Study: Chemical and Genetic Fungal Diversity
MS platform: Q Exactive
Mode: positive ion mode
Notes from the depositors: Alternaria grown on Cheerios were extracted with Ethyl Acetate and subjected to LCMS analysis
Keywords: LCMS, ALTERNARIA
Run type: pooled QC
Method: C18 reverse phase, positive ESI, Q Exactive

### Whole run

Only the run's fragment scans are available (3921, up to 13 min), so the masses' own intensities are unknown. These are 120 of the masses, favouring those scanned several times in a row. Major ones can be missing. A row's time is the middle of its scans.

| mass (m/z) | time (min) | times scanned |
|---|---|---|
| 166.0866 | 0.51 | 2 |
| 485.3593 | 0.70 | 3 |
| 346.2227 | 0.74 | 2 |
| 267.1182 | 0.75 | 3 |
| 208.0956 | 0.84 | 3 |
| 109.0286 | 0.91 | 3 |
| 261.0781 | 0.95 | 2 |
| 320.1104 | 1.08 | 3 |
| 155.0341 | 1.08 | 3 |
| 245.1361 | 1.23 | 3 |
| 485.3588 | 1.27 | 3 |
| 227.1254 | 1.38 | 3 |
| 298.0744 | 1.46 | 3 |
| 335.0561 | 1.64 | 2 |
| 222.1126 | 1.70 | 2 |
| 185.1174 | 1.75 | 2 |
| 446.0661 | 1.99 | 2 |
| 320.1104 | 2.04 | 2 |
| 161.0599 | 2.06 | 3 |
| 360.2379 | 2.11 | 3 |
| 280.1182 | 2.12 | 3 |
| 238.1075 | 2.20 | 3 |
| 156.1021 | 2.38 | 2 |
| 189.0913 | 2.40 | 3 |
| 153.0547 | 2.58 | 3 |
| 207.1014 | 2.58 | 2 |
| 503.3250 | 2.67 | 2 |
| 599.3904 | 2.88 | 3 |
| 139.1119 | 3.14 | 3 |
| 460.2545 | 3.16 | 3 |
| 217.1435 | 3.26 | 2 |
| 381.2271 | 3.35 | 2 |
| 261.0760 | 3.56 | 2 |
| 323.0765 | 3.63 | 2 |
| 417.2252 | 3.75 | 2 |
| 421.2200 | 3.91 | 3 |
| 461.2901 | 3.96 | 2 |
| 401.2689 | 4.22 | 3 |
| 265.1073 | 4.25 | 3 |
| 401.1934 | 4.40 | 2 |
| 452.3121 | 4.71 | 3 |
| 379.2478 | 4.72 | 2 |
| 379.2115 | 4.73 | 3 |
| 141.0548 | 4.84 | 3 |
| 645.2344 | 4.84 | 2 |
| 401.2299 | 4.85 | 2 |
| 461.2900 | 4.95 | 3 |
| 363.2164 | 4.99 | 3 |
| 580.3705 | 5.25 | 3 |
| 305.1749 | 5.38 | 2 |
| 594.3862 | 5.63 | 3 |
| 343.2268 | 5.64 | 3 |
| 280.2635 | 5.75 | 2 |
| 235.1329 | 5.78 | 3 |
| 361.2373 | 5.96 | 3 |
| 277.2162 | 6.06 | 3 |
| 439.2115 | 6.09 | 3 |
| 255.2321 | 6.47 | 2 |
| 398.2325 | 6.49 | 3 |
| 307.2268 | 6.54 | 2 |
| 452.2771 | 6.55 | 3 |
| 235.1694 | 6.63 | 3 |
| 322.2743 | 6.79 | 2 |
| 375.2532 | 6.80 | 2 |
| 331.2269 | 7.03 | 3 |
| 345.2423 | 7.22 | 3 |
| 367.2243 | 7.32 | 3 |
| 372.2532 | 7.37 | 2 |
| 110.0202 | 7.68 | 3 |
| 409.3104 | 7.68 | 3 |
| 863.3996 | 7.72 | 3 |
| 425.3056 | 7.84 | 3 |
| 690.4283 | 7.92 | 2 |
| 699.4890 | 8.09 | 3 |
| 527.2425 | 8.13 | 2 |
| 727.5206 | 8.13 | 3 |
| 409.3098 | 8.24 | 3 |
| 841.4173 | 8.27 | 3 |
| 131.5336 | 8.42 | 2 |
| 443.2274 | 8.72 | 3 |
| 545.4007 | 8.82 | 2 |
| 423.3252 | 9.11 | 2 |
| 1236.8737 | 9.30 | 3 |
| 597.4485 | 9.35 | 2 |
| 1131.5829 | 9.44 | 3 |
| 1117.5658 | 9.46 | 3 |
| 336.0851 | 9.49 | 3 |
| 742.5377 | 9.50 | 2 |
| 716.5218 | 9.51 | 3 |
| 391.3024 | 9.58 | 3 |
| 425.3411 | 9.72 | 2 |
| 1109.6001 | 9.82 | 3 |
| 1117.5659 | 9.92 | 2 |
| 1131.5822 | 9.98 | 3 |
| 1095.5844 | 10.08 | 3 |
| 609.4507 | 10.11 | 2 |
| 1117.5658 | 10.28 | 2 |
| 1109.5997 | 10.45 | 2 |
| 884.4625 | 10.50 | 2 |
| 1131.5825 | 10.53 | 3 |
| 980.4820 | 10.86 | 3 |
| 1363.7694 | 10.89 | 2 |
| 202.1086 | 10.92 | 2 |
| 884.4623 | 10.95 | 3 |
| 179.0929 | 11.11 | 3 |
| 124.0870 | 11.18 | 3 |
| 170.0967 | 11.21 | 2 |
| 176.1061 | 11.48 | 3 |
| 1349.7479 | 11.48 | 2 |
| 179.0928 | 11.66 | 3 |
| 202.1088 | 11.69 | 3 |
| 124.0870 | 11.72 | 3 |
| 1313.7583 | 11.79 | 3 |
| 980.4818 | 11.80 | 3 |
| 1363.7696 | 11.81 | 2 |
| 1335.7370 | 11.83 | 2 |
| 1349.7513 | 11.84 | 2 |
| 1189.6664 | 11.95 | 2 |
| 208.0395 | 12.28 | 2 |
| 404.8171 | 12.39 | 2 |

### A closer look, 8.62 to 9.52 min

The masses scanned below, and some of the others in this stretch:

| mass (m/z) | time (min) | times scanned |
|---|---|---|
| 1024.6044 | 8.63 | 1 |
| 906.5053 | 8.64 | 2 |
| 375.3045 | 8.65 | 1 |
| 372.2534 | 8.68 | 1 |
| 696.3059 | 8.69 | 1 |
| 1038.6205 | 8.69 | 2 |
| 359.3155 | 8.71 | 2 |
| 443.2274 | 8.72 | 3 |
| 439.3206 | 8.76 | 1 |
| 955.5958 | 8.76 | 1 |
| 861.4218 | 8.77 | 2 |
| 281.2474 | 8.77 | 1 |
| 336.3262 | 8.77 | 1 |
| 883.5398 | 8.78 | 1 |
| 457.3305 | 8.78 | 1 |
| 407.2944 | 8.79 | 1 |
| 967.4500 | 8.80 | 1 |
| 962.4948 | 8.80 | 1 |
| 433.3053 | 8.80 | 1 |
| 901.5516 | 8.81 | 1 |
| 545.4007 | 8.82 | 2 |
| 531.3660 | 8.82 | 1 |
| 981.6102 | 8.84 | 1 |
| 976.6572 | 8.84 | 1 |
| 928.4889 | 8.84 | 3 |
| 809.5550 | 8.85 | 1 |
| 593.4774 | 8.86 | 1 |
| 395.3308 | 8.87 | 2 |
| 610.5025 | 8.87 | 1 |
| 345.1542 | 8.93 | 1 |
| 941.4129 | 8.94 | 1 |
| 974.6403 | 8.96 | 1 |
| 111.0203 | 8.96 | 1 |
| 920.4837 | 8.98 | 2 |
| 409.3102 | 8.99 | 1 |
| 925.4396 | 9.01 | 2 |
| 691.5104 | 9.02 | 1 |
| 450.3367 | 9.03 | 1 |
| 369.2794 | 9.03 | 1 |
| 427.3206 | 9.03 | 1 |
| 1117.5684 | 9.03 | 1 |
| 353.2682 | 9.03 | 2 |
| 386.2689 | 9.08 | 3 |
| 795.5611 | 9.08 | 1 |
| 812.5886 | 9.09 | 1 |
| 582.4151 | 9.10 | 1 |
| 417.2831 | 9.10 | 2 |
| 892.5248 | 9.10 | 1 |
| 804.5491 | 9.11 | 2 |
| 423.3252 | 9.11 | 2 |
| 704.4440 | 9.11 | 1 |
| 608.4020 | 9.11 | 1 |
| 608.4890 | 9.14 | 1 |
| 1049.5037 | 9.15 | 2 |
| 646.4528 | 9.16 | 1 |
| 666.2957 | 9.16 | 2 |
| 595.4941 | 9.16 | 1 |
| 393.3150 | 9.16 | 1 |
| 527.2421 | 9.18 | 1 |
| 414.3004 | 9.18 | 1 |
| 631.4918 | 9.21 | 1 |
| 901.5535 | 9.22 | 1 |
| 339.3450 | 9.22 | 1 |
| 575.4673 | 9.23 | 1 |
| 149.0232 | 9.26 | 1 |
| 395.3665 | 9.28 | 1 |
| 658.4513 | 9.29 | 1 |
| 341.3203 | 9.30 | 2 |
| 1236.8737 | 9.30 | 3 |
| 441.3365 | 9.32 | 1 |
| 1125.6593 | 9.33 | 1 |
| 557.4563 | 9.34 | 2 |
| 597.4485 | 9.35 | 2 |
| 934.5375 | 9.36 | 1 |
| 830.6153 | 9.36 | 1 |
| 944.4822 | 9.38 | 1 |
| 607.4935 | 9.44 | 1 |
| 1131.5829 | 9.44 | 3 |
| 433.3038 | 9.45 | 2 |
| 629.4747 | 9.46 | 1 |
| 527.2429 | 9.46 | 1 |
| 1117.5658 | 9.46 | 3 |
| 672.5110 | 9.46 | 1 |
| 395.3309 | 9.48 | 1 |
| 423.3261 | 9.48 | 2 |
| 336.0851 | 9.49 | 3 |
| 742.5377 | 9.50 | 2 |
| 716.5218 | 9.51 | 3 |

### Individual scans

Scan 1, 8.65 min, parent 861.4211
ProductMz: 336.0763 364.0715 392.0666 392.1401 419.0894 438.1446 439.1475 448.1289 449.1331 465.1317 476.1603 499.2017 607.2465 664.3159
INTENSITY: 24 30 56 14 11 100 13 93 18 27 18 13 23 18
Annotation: Formula: undetermined. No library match.

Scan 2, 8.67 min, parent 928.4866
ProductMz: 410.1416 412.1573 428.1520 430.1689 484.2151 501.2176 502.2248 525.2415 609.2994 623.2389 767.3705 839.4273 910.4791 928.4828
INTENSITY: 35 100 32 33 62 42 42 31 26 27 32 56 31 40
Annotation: Ion formula probably C44H75NNaO18+. This ion alone may not settle the call. Confidence 0.75.
Peaks: m/z 410.1416 C17H25NNaO9+; m/z 412.1573 C17H27NNaO9+; m/z 428.1520 C17H27NNaO10+; m/z 430.1689 C17H29NNaO10+; m/z 484.2151 C21H35NNaO10+; m/z 502.2248 C21H37NNaO11+; m/z 623.2389 C24H42NNaO16+•; m/z 910.4791 C44H73NNaO17+; m/z 928.4828 C44H75NNaO18+ (precursor)

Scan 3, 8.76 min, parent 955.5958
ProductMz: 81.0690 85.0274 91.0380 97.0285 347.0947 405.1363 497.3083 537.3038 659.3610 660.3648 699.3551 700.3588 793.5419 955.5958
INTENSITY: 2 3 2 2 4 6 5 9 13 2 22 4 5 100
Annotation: Neutral losses: C6H10O5 to 793.5419. Fragments with one fitting formula: 97.0285 C5H5O2+. Formula: undetermined. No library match.

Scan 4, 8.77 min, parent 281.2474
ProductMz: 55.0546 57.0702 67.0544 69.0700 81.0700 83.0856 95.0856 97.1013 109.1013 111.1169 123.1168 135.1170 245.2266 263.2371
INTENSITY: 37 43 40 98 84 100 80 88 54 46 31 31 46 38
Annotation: Neutral losses: H2O to 263.2371, 2 H2O to 245.2266. Fragments with one fitting formula: 135.1170 C10H15+, 123.1168 C9H15+, 111.1169 C8H15+, 109.1013 C8H13+, 97.1013 C7H13+, 95.0856 C7H11+, 83.0856 C6H11+, 81.0700 C6H9+, 69.0700 C5H9+, 67.0544 C5H7+, 57.0702 C4H9+, 55.0546 C4H7+. Formula: undetermined. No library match.

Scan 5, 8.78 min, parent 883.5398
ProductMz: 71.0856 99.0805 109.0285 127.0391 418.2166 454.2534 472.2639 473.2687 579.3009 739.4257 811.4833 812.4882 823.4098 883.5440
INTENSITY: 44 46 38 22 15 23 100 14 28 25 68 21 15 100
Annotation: Fragments with one fitting formula: 127.0391 C6H7O3+, 109.0285 C6H5O2+, 99.0805 C6H11O+, 71.0856 C5H11+. Formula: undetermined. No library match.

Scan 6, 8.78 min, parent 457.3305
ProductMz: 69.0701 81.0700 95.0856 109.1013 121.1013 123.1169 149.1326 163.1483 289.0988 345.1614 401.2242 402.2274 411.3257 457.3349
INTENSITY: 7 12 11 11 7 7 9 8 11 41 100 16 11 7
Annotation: Ion formula probably C29H45O4+. Some main peaks are unassigned, so the spectrum may be mixed.

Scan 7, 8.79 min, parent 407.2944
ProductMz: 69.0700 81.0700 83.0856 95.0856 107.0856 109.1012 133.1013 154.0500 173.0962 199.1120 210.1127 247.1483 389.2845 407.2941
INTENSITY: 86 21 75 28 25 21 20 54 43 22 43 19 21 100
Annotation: Ion formula probably C28H39O2+. This scan alone may not settle the call. Confidence 0.86.
Peaks: m/z 69.0700 C5H9+; m/z 81.0700 C6H9+; m/z 83.0856 C6H11+; m/z 95.0856 C7H11+; m/z 107.0856 C8H11+; m/z 109.1012 C8H13+; m/z 133.1013 C10H13+; m/z 173.0962 C12H13O+; m/z 199.1120 C14H15O+; m/z 247.1483 C19H19+; m/z 389.2845 C28H37O+; m/z 407.2941 C28H39O2+ (precursor)

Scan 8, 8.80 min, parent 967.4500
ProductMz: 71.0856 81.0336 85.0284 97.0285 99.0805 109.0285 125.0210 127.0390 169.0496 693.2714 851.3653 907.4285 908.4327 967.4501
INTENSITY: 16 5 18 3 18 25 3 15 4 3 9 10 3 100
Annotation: Ion formula probably C46H72NaO20+. Confidence 0.64.
Peaks: m/z 71.0856 C5H11+; m/z 81.0336 C5H5O+; m/z 85.0284 C4H5O2+; m/z 97.0285 C5H5O2+; m/z 99.0805 C6H11O+; m/z 109.0285 C6H5O2+; m/z 125.0210 C4H6NaO3+; m/z 127.0390 C6H7O3+; m/z 169.0496 C8H9O4+; m/z 693.2714 C32H46NaO15+; m/z 851.3653 C40H60NaO18+; m/z 907.4285 C44H68NaO18+; m/z 967.4501 C46H72NaO20+ (precursor)

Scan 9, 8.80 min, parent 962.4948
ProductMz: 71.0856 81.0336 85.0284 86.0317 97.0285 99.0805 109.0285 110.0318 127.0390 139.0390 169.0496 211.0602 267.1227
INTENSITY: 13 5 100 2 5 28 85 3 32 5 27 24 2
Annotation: Ion formula probably C46H76NO20+. Confidence 0.60.
Peaks: m/z 71.0856 C5H11+; m/z 81.0336 C5H5O+; m/z 85.0284 C4H5O2+; m/z 97.0285 C5H5O2+; m/z 99.0805 C6H11O+; m/z 109.0285 C6H5O2+; m/z 127.0390 C6H7O3+; m/z 139.0390 C7H7O3+; m/z 169.0496 C8H9O4+; m/z 211.0602 C10H11O5+

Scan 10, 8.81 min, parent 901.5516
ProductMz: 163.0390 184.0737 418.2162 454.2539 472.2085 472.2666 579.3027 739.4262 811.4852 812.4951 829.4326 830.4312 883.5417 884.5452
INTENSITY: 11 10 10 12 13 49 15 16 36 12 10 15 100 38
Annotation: Neutral losses: H2O to 883.5417. Formula: undetermined. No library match.

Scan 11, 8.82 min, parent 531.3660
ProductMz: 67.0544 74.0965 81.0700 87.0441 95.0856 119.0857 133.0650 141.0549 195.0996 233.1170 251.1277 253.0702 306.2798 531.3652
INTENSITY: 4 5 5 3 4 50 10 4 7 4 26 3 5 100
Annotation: Ion formula probably C30H52NaO6+.
Peaks: m/z 67.0544 C5H7+; m/z 81.0700 C6H9+; m/z 87.0441 C4H7O2+; m/z 95.0856 C7H11+; m/z 119.0857 C9H11+; m/z 133.0650 C9H9O+; m/z 141.0549 C7H9O3+; m/z 195.0996 C9H16NaO3+; m/z 233.1170 C14H17O3+; m/z 251.1277 C14H19O4+; m/z 531.3652 C30H52NaO6+ (precursor)

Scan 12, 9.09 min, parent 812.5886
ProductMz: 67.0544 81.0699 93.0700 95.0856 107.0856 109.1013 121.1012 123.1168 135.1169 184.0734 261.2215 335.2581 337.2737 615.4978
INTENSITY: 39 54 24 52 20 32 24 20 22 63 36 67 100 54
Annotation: Fragments with one fitting formula: 135.1169 C10H15+, 123.1168 C9H15+, 121.1012 C9H13+, 109.1013 C8H13+, 107.0856 C8H11+, 95.0856 C7H11+, 93.0700 C7H9+, 81.0699 C6H9+, 67.0544 C5H7+. Formula: undetermined. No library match.

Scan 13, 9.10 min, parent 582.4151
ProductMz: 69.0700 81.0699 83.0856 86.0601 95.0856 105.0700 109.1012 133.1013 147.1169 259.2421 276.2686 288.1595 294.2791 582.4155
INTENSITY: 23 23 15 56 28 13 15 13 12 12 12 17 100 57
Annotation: Ion formula probably C36H56NO5+. Confidence 0.59.
Peaks: m/z 69.0700 C5H9+; m/z 81.0699 C6H9+; m/z 83.0856 C6H11+; m/z 86.0601 C4H8NO+; m/z 95.0856 C7H11+; m/z 105.0700 C8H9+; m/z 109.1012 C8H13+; m/z 133.1013 C10H13+; m/z 147.1169 C11H15+; m/z 259.2421 C19H31+; m/z 276.2686 C19H34N+; m/z 288.1595 C17H22NO3+; m/z 294.2791 C19H36NO+; m/z 582.4155 C36H56NO5+ (precursor)

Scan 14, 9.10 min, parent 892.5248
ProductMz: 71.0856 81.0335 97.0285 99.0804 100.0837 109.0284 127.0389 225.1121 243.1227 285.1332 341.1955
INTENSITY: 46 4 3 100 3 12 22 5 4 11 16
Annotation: Ion formula probably C44H78NO17+. Confidence 0.62.
Peaks: m/z 71.0856 C5H11+; m/z 81.0335 C5H5O+; m/z 99.0804 C6H11O+; m/z 109.0284 C6H5O2+; m/z 127.0389 C6H7O3+; m/z 225.1121 C12H17O4+; m/z 285.1332 C14H21O6+; m/z 341.1955 C18H29O6+

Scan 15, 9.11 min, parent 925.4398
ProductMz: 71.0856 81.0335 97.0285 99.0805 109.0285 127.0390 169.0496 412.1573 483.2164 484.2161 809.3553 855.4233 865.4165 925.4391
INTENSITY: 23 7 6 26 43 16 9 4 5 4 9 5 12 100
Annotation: Likely formula C44H70O19 ([M+Na]+, ion C44H70NaO19+). Confidence 0.89.
Peaks: m/z 71.0856 C5H11+; m/z 81.0335 C5H5O+; m/z 97.0285 C5H5O2+; m/z 99.0805 C6H11O+; m/z 109.0285 C6H5O2+; m/z 127.0390 C6H7O3+; m/z 169.0496 C8H9O4+; m/z 483.2164 C31H31O5+; m/z 809.3553 C38H58NaO17+; m/z 865.4165 C42H66NaO17+; m/z 925.4391 C44H70NaO19+ (precursor)

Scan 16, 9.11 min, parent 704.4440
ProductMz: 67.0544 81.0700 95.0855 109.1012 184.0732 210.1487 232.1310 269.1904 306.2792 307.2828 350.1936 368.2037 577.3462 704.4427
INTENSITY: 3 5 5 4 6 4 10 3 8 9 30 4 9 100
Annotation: [M+Na]+ of C36H63N3O9; a weak lead is Enniatin A2, CCC(C)C1C(=O)OC(C(C)C)C(=O)N(C)C(C(C)CC)C(=O)OC(C(C)C)C(=O)N(C)C(CC(C)C)C(=O)OC(C(C)C)C(=O)N1C or something close to it. This scan alone may not settle the call. Confidence 0.51.
Peaks: m/z 67.0544 C5H7+; m/z 81.0700 C6H9+; m/z 95.0855 C7H11+; m/z 109.1012 C8H13+; m/z 210.1487 C12H20NO2+; m/z 232.1310 C12H19NNaO2+; m/z 269.1904 C19H25O+; m/z 306.2792 C20H36NO+; m/z 577.3462 C29H50N2NaO8+; m/z 704.4427 C36H63N3NaO9+ (precursor)

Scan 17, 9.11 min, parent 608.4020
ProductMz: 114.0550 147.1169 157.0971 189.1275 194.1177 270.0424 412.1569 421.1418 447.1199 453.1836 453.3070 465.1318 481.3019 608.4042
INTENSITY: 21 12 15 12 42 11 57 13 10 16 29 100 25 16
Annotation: Likely formula C31H53N5O7 ([M+H]+, ion C31H54N5O7+). Some main peaks are unassigned, so the spectrum may be mixed.

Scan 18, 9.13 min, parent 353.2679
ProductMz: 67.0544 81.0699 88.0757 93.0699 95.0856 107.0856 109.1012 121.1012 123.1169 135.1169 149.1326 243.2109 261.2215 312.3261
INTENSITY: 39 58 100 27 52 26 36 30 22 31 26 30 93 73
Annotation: The ion is C21H37O4+. Confidence 1.00.
Peaks: m/z 67.0544 C5H7+; m/z 81.0699 C6H9+; m/z 93.0699 C7H9+; m/z 95.0856 C7H11+; m/z 107.0856 C8H11+; m/z 109.1012 C8H13+; m/z 121.1012 C9H13+; m/z 123.1169 C9H15+; m/z 135.1169 C10H15+; m/z 149.1326 C11H17+; m/z 243.2109 C18H27+; m/z 261.2215 C18H29O+

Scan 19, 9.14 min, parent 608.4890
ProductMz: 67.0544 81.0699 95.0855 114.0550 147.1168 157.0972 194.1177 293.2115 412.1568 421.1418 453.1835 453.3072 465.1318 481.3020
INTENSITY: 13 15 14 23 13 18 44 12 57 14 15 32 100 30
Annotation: Fragments with one fitting formula: 157.0972 C7H13N2O2+, 147.1168 C11H15+, 114.0550 C5H8NO2+, 95.0855 C7H11+, 81.0699 C6H9+, 67.0544 C5H7+. Formula: undetermined. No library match.

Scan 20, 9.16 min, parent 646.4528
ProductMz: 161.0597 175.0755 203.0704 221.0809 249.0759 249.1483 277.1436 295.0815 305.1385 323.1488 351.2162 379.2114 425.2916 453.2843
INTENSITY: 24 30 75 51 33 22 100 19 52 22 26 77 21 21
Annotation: Formula: undetermined. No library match.

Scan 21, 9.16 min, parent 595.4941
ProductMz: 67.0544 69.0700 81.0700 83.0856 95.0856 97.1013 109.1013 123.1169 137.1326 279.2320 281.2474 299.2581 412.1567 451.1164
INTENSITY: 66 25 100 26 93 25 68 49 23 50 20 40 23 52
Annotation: Likely formula C36H66O6 ([M+H]+, ion C36H67O6+). Confidence 0.79.
Peaks: m/z 67.0544 C5H7+; m/z 69.0700 C5H9+; m/z 81.0700 C6H9+; m/z 83.0856 C6H11+; m/z 95.0856 C7H11+; m/z 97.1013 C7H13+; m/z 109.1013 C8H13+; m/z 123.1169 C9H15+; m/z 137.1326 C10H17+; m/z 279.2320 C18H31O2+; m/z 281.2474 C18H33O2+; m/z 299.2581 C18H35O3+

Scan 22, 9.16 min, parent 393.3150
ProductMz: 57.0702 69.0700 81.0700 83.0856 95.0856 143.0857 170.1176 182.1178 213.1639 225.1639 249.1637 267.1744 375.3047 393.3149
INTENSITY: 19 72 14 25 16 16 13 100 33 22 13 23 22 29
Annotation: The ion is C28H41O+. Confidence 0.96.
Peaks: m/z 57.0702 C4H9+; m/z 69.0700 C5H9+; m/z 81.0700 C6H9+; m/z 83.0856 C6H11+; m/z 95.0856 C7H11+; m/z 143.0857 C11H11+; m/z 213.1639 C16H21+; m/z 225.1639 C17H21+; m/z 249.1637 C19H21+; m/z 267.1744 C19H23O+; m/z 375.3047 C28H39+; m/z 393.3149 C28H41O+ (precursor)

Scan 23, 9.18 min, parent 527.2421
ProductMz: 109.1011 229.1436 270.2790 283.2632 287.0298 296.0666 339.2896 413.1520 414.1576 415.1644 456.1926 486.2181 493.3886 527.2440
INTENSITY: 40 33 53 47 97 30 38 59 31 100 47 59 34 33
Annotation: Fragments with one fitting formula: 109.1011 C8H13+. Tentative formulas, best first: C25H39N2O8S+, score 0.13. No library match.

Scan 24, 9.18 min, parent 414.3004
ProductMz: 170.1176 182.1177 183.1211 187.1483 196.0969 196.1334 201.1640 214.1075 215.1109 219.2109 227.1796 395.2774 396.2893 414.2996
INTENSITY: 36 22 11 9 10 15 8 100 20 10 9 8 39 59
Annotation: Likely formula C26H39NO3 ([M+H]+, ion C26H40NO3+).

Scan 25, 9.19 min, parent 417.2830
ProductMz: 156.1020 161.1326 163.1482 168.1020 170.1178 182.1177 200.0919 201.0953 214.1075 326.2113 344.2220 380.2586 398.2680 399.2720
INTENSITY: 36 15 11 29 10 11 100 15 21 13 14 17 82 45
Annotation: Likely formula C25H37NO4 ([M+H]+, ion C25H38NO4+). The selected precursor is its M+1 isotope peak. Confidence 0.91.

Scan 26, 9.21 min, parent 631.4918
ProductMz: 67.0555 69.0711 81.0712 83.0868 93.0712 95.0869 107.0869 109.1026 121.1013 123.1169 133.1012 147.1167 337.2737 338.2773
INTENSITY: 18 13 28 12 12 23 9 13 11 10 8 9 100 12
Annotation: The ion is C39H67O6+. This scan alone may not settle the call.

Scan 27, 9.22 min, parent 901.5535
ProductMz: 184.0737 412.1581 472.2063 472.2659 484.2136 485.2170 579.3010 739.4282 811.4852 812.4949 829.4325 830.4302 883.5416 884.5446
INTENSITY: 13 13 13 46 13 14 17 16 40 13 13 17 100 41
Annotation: Neutral losses: H2O to 883.5416. Formula: undetermined. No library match.

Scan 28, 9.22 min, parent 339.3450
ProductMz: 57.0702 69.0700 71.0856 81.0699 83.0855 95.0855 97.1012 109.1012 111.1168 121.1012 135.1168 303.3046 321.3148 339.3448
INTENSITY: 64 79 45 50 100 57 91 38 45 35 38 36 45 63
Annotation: Likely formula C22H43NO ([M+H]+, ion C22H44NO+). The selected precursor is its M+1 isotope peak. Confidence 0.88.

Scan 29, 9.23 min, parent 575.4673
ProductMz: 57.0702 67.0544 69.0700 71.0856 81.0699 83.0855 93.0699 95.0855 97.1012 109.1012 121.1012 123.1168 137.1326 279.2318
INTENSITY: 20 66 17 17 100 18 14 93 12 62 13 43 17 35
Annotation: Ion formula probably C36H63O5+. Confidence 0.86. Class: Glycerolipids.
Peaks: m/z 57.0702 C4H9+; m/z 67.0544 C5H7+; m/z 69.0700 C5H9+; m/z 71.0856 C5H11+; m/z 81.0699 C6H9+; m/z 83.0855 C6H11+; m/z 93.0699 C7H9+; m/z 95.0855 C7H11+; m/z 97.1012 C7H13+; m/z 109.1012 C8H13+; m/z 121.1012 C9H13+; m/z 123.1168 C9H15+; m/z 137.1326 C10H17+; m/z 279.2318 C18H31O2+

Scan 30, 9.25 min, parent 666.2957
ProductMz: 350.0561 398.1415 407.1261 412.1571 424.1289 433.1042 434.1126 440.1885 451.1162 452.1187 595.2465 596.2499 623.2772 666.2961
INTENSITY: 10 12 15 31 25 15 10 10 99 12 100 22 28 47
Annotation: Formula: undetermined. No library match.

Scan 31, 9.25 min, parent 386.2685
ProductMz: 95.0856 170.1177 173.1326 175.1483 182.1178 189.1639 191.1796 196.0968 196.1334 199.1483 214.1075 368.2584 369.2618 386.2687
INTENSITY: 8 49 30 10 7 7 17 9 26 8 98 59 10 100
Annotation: Likely formula C24H35NO3 ([M+H]+, ion C24H36NO3+). Confidence 0.92.
Peaks: m/z 95.0856 C7H11+; m/z 170.1177 C9H16NO2+; m/z 173.1326 C13H17+; m/z 175.1483 C13H19+; m/z 182.1178 C10H16NO2+; m/z 189.1639 C14H21+; m/z 191.1796 C14H23+; m/z 196.0968 C10H14NO3+; m/z 196.1334 C11H18NO2+; m/z 199.1483 C15H19+; m/z 368.2584 C24H34NO2+; m/z 386.2687 C24H36NO3+ (precursor)

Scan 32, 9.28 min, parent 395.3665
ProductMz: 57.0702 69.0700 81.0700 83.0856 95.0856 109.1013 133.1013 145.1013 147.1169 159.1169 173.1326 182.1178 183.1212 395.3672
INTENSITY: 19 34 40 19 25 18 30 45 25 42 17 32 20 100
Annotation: Likely formula C29H50O2 ([M+H-2H2O]+, ion C29H47+). Confidence 0.86. Class: Steroids and steroid derivatives.
Peaks: m/z 57.0702 C4H9+; m/z 69.0700 C5H9+; m/z 81.0700 C6H9+; m/z 83.0856 C6H11+; m/z 95.0856 C7H11+; m/z 109.1013 C8H13+; m/z 133.1013 C10H13+; m/z 145.1013 C11H13+; m/z 147.1169 C11H15+; m/z 159.1169 C12H15+; m/z 173.1326 C13H17+; m/z 395.3672 C29H47+ (precursor)

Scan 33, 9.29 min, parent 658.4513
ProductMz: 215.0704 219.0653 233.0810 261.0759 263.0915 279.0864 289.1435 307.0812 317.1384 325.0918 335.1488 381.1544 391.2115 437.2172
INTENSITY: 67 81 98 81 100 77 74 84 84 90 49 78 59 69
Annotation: Ion formula probably C35H64NO10+. Confidence 0.67.
Peaks: m/z 215.0704 C13H11O3+; m/z 219.0653 C12H11O4+; m/z 233.0810 C13H13O4+; m/z 261.0759 C14H13O5+; m/z 263.0915 C14H15O5+; m/z 279.0864 C14H15O6+; m/z 289.1435 C17H21O4+; m/z 307.0812 C15H15O7+; m/z 317.1384 C18H21O5+; m/z 325.0918 C15H17O8+; m/z 335.1488 C18H23O6+

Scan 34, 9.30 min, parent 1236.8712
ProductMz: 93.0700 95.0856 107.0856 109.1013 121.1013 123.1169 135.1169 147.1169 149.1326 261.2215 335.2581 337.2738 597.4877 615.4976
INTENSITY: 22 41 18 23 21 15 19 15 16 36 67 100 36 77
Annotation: Fragments with one fitting formula: 149.1326 C11H17+, 147.1169 C11H15+, 135.1169 C10H15+, 123.1169 C9H15+, 121.1013 C9H13+, 109.1013 C8H13+, 107.0856 C8H11+, 95.0856 C7H11+, 93.0700 C7H9+. Formula: undetermined. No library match.

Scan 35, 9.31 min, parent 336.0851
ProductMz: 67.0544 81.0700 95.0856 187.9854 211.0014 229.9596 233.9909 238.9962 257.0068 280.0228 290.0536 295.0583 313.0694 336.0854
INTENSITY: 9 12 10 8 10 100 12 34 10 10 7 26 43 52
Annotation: Fragments with one fitting formula: 95.0856 C7H11+, 81.0700 C6H9+, 67.0544 C5H7+. Formula: undetermined. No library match.

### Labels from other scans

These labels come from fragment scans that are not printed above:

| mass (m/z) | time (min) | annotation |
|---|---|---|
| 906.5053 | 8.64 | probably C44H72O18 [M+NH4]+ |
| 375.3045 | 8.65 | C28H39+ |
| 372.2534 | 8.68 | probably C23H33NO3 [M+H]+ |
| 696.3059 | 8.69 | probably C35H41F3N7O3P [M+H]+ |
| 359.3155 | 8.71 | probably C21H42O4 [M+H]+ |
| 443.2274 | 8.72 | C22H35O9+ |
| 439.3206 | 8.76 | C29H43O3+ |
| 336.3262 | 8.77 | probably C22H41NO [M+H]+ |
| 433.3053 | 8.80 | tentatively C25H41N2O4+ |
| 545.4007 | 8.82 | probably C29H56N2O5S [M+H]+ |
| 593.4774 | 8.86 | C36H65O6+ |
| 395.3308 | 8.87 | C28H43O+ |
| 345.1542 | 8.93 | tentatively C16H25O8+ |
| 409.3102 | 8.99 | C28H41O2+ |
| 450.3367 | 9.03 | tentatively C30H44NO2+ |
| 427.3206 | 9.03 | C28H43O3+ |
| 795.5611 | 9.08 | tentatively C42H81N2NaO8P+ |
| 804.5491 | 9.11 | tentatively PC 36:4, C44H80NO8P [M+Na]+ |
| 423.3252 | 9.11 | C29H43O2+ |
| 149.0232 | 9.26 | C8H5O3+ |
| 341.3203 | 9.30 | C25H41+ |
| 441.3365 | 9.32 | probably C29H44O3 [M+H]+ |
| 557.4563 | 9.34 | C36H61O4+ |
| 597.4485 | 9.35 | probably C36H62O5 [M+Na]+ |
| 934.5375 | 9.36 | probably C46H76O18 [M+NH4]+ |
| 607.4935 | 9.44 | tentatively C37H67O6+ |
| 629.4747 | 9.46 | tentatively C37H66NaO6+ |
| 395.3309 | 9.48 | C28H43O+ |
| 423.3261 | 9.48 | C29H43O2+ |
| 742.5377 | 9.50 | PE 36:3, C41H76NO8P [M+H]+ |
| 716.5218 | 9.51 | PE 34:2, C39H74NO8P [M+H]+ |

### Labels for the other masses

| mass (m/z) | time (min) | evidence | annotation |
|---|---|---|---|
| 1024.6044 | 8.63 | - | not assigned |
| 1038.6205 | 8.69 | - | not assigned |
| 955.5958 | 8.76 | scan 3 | not assigned |
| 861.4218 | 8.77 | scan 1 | not assigned |
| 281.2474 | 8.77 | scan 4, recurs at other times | not assigned (perhaps background, or a peak's tail) |
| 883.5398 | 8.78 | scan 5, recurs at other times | not assigned (perhaps background, or a peak's tail) |
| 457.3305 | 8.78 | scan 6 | tentatively C29H45O4+ (the spectrum may be mixed) |
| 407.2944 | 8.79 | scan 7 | tentatively C28H39O2+ |
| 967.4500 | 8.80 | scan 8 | tentatively C46H72NaO20+ |
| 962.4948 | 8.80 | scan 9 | tentatively C46H76NO20+ |
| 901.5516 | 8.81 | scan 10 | not assigned |
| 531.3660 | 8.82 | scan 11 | tentatively C30H52NaO6+ |
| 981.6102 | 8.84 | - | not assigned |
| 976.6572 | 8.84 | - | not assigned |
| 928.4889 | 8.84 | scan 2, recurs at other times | tentatively C44H75NNaO18+ (perhaps background, or a peak's tail) |
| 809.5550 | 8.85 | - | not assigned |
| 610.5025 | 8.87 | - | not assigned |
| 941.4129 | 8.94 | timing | probably [M+K]+ of the molecule that gives 925.4396 (C44H70O19) |
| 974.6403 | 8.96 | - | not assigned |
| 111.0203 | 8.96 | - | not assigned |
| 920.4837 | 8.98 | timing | probably [M+NH4]+ of the molecule that gives 925.4396 (C44H70O19) |
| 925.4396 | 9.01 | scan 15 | probably C44H70O19 [M+Na]+ |
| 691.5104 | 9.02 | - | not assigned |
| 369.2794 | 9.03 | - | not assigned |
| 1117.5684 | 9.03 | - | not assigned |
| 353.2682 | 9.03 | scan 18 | C21H37O4+ |
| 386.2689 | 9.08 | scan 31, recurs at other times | probably C24H35NO3 [M+H]+ (perhaps background, or a peak's tail) |
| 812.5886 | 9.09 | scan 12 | not assigned |
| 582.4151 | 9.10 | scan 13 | tentatively C36H56NO5+ |
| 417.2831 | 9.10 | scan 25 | perhaps an isotope peak of C25H38NO4+ |
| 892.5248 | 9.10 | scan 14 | tentatively C44H78NO17+ |
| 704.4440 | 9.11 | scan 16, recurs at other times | tentatively Enniatin A2 or an isomer, C36H63N3O9 [M+Na]+ (perhaps background, or a peak's tail) |
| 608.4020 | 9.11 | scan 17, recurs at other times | probably C31H53N5O7 [M+H]+ (the spectrum may be mixed) (perhaps background, or a peak's tail) |
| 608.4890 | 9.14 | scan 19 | not assigned |
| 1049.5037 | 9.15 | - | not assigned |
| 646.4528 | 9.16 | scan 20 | not assigned |
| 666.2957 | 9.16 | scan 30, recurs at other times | not assigned (perhaps background, or a peak's tail) |
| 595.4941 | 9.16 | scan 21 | probably C36H66O6 [M+H]+ |
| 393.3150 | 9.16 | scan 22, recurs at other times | C28H41O+ (perhaps background, or a peak's tail) |
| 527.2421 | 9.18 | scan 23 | not assigned |
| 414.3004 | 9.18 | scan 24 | probably C26H39NO3 [M+H]+ |
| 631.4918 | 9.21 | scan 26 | probably C39H67O6+ |
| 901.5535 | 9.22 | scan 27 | not assigned |
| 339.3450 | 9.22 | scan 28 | perhaps an isotope peak of C22H44NO+ |
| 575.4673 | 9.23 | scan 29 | tentatively C36H63O5+ |
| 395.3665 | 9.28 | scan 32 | probably C29H50O2 [M+H-2H2O]+ |
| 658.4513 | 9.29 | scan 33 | tentatively C35H64NO10+ |
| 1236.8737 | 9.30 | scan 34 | not assigned |
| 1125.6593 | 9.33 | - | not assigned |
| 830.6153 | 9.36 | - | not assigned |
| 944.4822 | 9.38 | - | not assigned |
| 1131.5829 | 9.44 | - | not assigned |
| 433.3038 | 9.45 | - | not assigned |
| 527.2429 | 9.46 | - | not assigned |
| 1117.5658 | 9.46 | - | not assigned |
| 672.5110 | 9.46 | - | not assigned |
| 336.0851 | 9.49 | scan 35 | not assigned |

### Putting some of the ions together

- At 9.01 min, 3 masses probably come from one molecule, C44H70O19: 925.4396 [M+Na]+, 920.4837 [M+NH4]+ and 941.4129 [M+K]+.